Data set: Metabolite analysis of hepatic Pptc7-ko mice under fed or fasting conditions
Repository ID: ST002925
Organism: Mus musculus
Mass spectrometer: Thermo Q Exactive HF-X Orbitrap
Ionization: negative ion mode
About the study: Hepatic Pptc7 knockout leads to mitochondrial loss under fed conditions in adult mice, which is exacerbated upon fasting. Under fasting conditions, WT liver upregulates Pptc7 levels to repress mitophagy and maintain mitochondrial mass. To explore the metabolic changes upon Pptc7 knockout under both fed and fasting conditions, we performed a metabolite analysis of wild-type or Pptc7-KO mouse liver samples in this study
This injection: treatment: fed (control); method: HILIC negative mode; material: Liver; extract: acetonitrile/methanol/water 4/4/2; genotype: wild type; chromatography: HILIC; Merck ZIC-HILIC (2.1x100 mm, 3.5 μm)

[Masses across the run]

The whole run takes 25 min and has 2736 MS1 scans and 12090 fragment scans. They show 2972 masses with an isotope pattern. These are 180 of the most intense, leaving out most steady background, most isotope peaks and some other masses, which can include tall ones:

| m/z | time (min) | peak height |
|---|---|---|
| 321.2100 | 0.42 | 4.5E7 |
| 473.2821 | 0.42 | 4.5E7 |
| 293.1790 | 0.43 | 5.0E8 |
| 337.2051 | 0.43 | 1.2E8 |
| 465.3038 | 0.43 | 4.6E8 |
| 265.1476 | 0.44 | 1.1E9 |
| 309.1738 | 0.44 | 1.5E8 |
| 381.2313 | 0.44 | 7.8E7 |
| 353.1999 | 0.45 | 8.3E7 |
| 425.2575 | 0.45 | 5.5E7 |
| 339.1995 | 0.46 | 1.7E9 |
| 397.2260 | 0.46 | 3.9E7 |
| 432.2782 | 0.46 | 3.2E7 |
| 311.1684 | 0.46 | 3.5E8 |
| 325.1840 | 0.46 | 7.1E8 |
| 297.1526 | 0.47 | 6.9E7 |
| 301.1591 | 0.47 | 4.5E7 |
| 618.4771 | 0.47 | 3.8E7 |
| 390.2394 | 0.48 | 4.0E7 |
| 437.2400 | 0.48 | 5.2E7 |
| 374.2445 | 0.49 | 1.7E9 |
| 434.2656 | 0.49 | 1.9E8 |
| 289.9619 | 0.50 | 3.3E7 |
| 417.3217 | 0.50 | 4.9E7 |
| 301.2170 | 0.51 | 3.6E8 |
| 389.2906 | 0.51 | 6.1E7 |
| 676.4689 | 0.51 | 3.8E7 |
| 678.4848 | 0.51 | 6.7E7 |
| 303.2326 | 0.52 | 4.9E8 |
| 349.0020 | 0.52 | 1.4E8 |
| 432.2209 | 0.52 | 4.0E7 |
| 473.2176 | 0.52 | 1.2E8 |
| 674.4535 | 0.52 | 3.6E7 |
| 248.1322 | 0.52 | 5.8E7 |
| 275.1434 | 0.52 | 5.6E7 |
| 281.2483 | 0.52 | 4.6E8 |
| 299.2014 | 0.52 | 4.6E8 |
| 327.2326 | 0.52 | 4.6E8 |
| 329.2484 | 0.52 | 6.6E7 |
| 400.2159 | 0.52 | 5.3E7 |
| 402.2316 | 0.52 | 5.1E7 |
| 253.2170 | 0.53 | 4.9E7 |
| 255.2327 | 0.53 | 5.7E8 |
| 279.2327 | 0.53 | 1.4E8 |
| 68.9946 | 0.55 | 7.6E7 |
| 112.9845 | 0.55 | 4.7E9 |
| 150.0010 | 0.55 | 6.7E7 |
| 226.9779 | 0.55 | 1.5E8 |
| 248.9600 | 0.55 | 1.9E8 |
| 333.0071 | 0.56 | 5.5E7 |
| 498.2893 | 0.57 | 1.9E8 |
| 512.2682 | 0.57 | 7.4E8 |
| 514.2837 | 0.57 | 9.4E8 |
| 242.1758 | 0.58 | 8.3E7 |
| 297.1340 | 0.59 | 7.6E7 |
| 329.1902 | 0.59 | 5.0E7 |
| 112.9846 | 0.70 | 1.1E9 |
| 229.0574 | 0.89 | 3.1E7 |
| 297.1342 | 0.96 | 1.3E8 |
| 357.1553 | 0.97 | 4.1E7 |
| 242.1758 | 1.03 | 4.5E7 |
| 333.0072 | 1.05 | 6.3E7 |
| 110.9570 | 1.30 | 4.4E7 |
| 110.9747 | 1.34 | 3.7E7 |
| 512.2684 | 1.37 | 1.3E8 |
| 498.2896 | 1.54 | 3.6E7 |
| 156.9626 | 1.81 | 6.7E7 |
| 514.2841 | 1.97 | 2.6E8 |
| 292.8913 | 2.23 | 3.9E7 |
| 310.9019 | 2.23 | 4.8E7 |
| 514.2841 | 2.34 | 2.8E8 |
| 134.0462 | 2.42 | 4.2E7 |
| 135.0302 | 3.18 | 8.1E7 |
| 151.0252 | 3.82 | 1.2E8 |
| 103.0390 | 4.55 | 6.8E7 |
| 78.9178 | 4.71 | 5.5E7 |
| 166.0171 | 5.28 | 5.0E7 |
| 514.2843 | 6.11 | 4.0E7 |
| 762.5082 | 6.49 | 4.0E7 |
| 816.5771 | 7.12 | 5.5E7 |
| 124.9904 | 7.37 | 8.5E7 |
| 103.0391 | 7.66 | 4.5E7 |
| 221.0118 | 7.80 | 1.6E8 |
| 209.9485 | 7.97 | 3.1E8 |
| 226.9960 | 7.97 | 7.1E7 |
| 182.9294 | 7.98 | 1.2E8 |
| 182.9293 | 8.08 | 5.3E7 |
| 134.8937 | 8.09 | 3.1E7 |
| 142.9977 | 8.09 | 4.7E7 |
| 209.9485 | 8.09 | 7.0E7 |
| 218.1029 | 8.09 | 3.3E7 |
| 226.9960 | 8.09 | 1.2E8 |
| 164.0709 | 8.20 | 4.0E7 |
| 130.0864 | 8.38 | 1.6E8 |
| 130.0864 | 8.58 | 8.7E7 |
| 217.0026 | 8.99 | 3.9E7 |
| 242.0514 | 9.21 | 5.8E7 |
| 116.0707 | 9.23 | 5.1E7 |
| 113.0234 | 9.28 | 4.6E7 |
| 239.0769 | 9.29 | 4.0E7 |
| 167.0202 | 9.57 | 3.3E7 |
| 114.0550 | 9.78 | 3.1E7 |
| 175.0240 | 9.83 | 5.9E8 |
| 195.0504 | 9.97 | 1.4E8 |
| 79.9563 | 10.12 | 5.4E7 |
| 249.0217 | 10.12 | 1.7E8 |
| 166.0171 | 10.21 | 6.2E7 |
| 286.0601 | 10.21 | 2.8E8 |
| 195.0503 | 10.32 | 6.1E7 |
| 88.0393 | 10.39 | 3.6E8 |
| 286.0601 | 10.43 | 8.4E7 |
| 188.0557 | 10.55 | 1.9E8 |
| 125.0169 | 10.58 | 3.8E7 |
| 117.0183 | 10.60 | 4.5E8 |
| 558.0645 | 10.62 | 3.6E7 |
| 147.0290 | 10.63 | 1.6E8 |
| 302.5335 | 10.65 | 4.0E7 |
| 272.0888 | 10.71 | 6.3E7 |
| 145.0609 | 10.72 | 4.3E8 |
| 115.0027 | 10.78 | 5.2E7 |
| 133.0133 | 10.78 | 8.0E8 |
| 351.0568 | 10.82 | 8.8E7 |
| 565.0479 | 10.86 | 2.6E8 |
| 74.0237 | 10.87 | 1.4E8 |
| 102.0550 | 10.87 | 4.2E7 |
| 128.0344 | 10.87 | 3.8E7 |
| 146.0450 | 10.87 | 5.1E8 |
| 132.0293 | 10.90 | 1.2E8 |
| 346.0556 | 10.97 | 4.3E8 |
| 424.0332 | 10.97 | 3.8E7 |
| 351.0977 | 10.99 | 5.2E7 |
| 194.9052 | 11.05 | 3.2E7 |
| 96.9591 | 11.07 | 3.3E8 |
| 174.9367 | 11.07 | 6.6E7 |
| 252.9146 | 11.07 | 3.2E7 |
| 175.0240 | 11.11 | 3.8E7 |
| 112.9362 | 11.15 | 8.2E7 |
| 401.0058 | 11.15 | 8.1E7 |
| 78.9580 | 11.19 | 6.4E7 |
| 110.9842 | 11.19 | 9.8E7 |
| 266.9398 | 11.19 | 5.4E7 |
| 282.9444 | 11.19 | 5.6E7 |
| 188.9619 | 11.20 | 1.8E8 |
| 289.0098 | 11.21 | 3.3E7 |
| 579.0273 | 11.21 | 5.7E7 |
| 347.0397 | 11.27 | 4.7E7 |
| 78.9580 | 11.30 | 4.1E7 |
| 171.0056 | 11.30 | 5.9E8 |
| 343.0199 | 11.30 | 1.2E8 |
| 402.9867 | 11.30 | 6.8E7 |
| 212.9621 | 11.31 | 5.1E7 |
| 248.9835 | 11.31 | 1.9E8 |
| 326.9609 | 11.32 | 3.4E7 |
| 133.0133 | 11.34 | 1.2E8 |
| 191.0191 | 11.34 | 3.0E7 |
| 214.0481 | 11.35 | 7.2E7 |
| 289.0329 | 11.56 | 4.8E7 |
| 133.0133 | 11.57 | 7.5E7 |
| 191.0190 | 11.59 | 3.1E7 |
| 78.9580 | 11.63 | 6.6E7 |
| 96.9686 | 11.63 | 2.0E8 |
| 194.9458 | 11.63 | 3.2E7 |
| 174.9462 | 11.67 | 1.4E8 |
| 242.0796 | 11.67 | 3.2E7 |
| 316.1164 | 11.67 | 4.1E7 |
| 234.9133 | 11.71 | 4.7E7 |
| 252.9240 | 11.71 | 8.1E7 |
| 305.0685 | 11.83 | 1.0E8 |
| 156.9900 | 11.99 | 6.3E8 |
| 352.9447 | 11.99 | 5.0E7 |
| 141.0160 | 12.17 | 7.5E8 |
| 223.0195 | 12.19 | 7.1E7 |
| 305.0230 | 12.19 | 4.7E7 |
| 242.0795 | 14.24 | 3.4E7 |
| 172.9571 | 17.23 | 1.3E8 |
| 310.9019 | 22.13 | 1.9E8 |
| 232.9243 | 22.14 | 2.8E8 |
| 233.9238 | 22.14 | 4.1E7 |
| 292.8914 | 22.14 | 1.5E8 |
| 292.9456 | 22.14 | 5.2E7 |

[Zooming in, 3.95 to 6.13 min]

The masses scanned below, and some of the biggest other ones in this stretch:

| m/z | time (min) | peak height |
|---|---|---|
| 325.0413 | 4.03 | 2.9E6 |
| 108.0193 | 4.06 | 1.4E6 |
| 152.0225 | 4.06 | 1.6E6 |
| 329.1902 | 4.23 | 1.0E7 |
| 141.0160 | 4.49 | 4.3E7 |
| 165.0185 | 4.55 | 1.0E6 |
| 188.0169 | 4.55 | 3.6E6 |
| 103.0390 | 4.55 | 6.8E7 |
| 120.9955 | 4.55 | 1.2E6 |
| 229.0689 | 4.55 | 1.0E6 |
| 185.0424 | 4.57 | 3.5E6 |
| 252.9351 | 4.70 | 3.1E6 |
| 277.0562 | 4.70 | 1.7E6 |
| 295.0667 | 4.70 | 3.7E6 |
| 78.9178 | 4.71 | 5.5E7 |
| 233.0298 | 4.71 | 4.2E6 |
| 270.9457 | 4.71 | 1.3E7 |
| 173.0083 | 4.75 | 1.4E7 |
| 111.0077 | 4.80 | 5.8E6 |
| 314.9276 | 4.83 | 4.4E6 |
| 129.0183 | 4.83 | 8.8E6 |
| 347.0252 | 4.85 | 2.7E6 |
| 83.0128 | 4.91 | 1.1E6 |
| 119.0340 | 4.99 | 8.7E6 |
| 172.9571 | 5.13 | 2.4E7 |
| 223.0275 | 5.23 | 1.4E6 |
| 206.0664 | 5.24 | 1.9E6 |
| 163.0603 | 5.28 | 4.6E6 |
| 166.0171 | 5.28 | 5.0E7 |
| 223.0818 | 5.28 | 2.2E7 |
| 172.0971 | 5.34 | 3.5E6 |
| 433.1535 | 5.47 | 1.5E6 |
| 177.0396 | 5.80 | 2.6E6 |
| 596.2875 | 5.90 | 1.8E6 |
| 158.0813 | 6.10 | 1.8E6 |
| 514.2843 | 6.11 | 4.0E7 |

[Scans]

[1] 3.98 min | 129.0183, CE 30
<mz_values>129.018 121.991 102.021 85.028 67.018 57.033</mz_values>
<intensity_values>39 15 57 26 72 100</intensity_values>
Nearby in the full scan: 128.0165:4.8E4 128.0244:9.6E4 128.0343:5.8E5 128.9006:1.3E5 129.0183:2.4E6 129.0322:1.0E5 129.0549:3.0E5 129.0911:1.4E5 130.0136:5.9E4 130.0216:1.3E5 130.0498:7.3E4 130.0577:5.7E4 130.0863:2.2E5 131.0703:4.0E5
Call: Ion formula C5H5O4-; adduct and structure open. Estimated probability 1.00.
Annotated peaks:
129.018: precursor
85.028: C4H5O2- (CO2 lost)
67.018: C4H3O- (CH2O3 lost)
57.033: C3H5O- (C2O3 lost)

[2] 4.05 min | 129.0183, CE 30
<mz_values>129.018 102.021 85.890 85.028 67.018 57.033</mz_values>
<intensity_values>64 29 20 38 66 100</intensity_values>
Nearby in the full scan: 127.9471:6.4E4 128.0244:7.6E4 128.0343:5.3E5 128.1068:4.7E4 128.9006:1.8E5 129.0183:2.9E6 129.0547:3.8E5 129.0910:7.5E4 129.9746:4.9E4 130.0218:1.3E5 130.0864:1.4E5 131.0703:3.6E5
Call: Ion formula C5H5O4-; adduct and structure open. Estimated probability 1.00.
Annotated peaks:
129.018: precursor
85.028: C4H5O2- (CO2 lost)
67.018: C4H3O- (CH2O3 lost)
57.033: C3H5O- (C2O3 lost)

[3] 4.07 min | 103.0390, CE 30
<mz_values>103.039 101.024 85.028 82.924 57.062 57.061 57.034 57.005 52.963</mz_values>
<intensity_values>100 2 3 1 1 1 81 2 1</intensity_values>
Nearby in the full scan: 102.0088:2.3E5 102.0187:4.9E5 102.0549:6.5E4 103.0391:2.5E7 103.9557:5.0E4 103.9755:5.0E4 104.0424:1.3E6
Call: Ion formula C4H7O3-; adduct and structure open. Estimated probability 1.00.
Annotated peaks:
103.039: precursor
57.034: C3H5O- (CH2O2 lost)

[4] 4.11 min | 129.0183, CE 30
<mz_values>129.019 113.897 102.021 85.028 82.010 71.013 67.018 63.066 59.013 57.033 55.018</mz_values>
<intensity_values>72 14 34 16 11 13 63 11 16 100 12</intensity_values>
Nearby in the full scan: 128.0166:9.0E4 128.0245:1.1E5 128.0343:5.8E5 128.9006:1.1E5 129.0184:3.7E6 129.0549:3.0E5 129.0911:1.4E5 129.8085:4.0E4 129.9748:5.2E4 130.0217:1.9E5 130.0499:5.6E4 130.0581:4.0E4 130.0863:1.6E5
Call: Ion formula C5H5O4-; adduct and structure open. Estimated probability 1.00.
Annotated peaks:
129.019: precursor
85.028: C4H5O2- (CO2 lost)
71.013: C3H3O2- (C2H2O2 lost)
67.018: C4H3O- (CH2O3 lost)
59.013: C2H3O2- (C3H2O2 lost)
57.033: C3H5O- (C2O3 lost)
55.018: C3H3O- (C2H2O3 lost)

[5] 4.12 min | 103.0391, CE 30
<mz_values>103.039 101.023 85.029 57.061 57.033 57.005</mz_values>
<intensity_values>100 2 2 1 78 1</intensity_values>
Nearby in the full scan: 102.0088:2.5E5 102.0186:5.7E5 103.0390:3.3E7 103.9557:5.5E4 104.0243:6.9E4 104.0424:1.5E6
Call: Ion formula C4H7O3-; adduct and structure open. Estimated probability 1.00.
Annotated peaks:
103.039: precursor
57.033: C3H5O- (CH2O2 lost)

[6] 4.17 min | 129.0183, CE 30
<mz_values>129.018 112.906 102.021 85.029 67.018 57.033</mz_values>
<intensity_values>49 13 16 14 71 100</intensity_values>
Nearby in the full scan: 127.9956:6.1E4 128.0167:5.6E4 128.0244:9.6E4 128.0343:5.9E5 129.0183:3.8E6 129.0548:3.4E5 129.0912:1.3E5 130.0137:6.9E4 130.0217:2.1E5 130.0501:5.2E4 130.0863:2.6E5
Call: Ion formula C5H5O4-; adduct and structure open. Estimated probability 1.00.
Annotated peaks:
129.018: precursor
85.029: C4H5O2- (CO2 lost)
67.018: C4H3O- (CH2O3 lost)
57.033: C3H5O- (C2O3 lost)

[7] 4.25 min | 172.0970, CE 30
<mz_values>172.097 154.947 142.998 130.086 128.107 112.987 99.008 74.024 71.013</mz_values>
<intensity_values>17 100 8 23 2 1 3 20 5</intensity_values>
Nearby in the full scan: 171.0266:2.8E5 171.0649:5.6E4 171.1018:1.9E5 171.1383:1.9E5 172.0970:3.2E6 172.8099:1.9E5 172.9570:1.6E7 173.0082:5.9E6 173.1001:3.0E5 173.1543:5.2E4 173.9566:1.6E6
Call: Ion C8H14NO3-, likely [M-H]- of C8H15NO3; structure open. Much of the strong signal is not assigned to this ion.

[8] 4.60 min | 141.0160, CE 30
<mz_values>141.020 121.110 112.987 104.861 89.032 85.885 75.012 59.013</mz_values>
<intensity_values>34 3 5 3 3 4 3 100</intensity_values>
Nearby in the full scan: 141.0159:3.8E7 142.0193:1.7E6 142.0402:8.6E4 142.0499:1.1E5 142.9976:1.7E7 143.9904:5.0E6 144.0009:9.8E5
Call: Tentative composition C4H6NaO4-. Another ion of the same compound would help confirm this. Estimated probability 0.60.
Annotated peaks:
59.013: C2H3O2- (C2H3NaO2 lost)

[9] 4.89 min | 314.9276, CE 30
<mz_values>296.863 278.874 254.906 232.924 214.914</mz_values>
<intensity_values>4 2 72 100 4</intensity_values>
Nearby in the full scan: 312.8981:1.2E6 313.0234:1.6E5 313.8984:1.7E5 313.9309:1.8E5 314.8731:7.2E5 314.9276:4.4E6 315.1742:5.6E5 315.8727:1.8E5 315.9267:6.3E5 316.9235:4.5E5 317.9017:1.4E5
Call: Reads as inorganic or metal-containing ion. Estimated probability 0.80.

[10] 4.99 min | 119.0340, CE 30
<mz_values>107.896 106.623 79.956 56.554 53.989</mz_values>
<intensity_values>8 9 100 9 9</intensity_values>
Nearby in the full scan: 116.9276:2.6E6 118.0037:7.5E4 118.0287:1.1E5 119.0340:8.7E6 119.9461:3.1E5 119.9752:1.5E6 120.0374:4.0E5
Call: Tentative composition C4H7O4-. A better scan would help confirm this. Much of the strong signal is not assigned to this ion.

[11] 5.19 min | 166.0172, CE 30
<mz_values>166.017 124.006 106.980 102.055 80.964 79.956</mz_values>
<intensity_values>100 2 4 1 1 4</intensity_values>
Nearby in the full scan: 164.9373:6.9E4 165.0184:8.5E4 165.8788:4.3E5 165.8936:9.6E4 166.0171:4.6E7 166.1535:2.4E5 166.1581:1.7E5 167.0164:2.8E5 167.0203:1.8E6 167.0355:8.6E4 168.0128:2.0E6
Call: Likely N-Acetyltaurine, CC(=O)NCCS(=O)(=O)O (C4H9NO4S, [M-H]-). Estimated probability 0.75.
Structure candidates for C4H9NO4S [M-H]-, most likely first:
N-Acetyltaurine, CC(=O)NCCS(=O)(=O)O 0.75
something else 0.25
Annotated peaks:
166.017: precursor
124.006: C2H6NO3S- taurine
106.980: C2H3O3S- (C2H5NO lost)
102.055: C4H8NO2- (O2S lost)
80.964: HO3S- (C4H7NO lost)

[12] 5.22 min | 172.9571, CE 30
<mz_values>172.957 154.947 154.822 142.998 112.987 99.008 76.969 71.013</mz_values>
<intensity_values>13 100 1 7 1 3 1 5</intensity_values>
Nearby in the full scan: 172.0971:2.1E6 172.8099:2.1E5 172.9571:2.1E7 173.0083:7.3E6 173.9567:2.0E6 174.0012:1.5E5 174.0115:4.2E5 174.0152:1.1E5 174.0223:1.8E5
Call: Reads as inorganic or metal-containing ion. Estimated probability 0.80.

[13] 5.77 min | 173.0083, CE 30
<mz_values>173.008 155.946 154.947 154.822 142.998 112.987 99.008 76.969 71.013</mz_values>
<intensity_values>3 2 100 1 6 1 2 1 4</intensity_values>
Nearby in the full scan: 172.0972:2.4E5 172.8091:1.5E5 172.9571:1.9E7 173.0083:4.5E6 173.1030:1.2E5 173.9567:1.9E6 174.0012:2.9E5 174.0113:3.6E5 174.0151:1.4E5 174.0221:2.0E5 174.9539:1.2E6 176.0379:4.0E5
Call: Tentative composition C6H5O6-. This spectrum alone may not be enough to confirm it. Much of the strong signal is not assigned to this ion. The spectrum may be mixed.

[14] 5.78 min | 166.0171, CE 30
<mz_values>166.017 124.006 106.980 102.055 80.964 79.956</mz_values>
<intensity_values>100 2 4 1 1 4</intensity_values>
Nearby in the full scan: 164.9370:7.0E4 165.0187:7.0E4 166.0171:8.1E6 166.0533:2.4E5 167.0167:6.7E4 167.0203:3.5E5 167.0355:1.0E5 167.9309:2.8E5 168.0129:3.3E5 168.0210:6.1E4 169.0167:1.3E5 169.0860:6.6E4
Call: Likely N-Acetyltaurine, CC(=O)NCCS(=O)(=O)O (C4H9NO4S, [M-H]-). Estimated probability 0.75.
Structure candidates for C4H9NO4S [M-H]-, most likely first:
N-Acetyltaurine, CC(=O)NCCS(=O)(=O)O 0.75
something else 0.25
Annotated peaks:
166.017: precursor
124.006: C2H6NO3S- taurine
106.980: C2H3O3S- (C2H5NO lost)
102.055: C4H8NO2- (O2S lost)
80.964: HO3S- (C4H7NO lost)

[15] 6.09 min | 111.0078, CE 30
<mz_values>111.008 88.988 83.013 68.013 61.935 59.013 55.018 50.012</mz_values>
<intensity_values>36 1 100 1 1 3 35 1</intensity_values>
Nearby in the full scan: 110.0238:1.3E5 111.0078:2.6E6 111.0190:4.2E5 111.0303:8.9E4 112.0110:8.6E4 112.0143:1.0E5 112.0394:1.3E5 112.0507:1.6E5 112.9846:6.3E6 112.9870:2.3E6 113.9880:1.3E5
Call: Losses from the precursor: CO to 83.013. No formula scored well. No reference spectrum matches.

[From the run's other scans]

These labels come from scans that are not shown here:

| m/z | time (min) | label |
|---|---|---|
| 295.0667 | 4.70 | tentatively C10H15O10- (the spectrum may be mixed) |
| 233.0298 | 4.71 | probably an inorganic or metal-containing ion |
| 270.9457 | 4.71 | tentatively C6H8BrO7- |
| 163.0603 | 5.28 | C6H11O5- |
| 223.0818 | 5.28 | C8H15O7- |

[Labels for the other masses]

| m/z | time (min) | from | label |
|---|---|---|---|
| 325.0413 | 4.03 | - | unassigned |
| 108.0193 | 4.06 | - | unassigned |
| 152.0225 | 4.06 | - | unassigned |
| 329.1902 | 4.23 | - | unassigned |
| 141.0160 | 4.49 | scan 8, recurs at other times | tentatively C4H6NaO4- (perhaps background, or a peak's tail) |
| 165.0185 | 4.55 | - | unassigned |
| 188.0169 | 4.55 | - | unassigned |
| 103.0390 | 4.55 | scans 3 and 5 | C4H7O3- |
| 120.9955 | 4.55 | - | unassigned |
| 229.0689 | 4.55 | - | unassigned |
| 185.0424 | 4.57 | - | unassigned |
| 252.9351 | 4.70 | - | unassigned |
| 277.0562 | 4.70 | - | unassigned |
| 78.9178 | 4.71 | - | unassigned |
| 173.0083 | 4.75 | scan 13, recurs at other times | tentatively C6H5O6- (the spectrum may be mixed) (perhaps background, or a peak's tail) |
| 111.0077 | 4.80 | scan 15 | unassigned |
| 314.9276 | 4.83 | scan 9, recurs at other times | probably an inorganic or metal-containing ion (perhaps background, or a peak's tail) |
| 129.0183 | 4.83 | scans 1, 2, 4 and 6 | C5H5O4- |
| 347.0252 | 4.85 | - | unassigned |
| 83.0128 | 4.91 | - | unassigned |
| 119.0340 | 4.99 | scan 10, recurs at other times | tentatively C4H7O4- (the spectrum may be mixed) (perhaps background, or a peak's tail) |
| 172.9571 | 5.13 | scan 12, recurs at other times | probably an inorganic or metal-containing ion (perhaps background, or a peak's tail) |
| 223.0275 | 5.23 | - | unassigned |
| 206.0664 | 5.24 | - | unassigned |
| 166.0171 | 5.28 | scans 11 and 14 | likely N-Acetyltaurine, C4H9NO4S [M-H]- |
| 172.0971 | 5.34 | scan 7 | probably C8H15NO3 [M-H]- (the spectrum may be mixed) |
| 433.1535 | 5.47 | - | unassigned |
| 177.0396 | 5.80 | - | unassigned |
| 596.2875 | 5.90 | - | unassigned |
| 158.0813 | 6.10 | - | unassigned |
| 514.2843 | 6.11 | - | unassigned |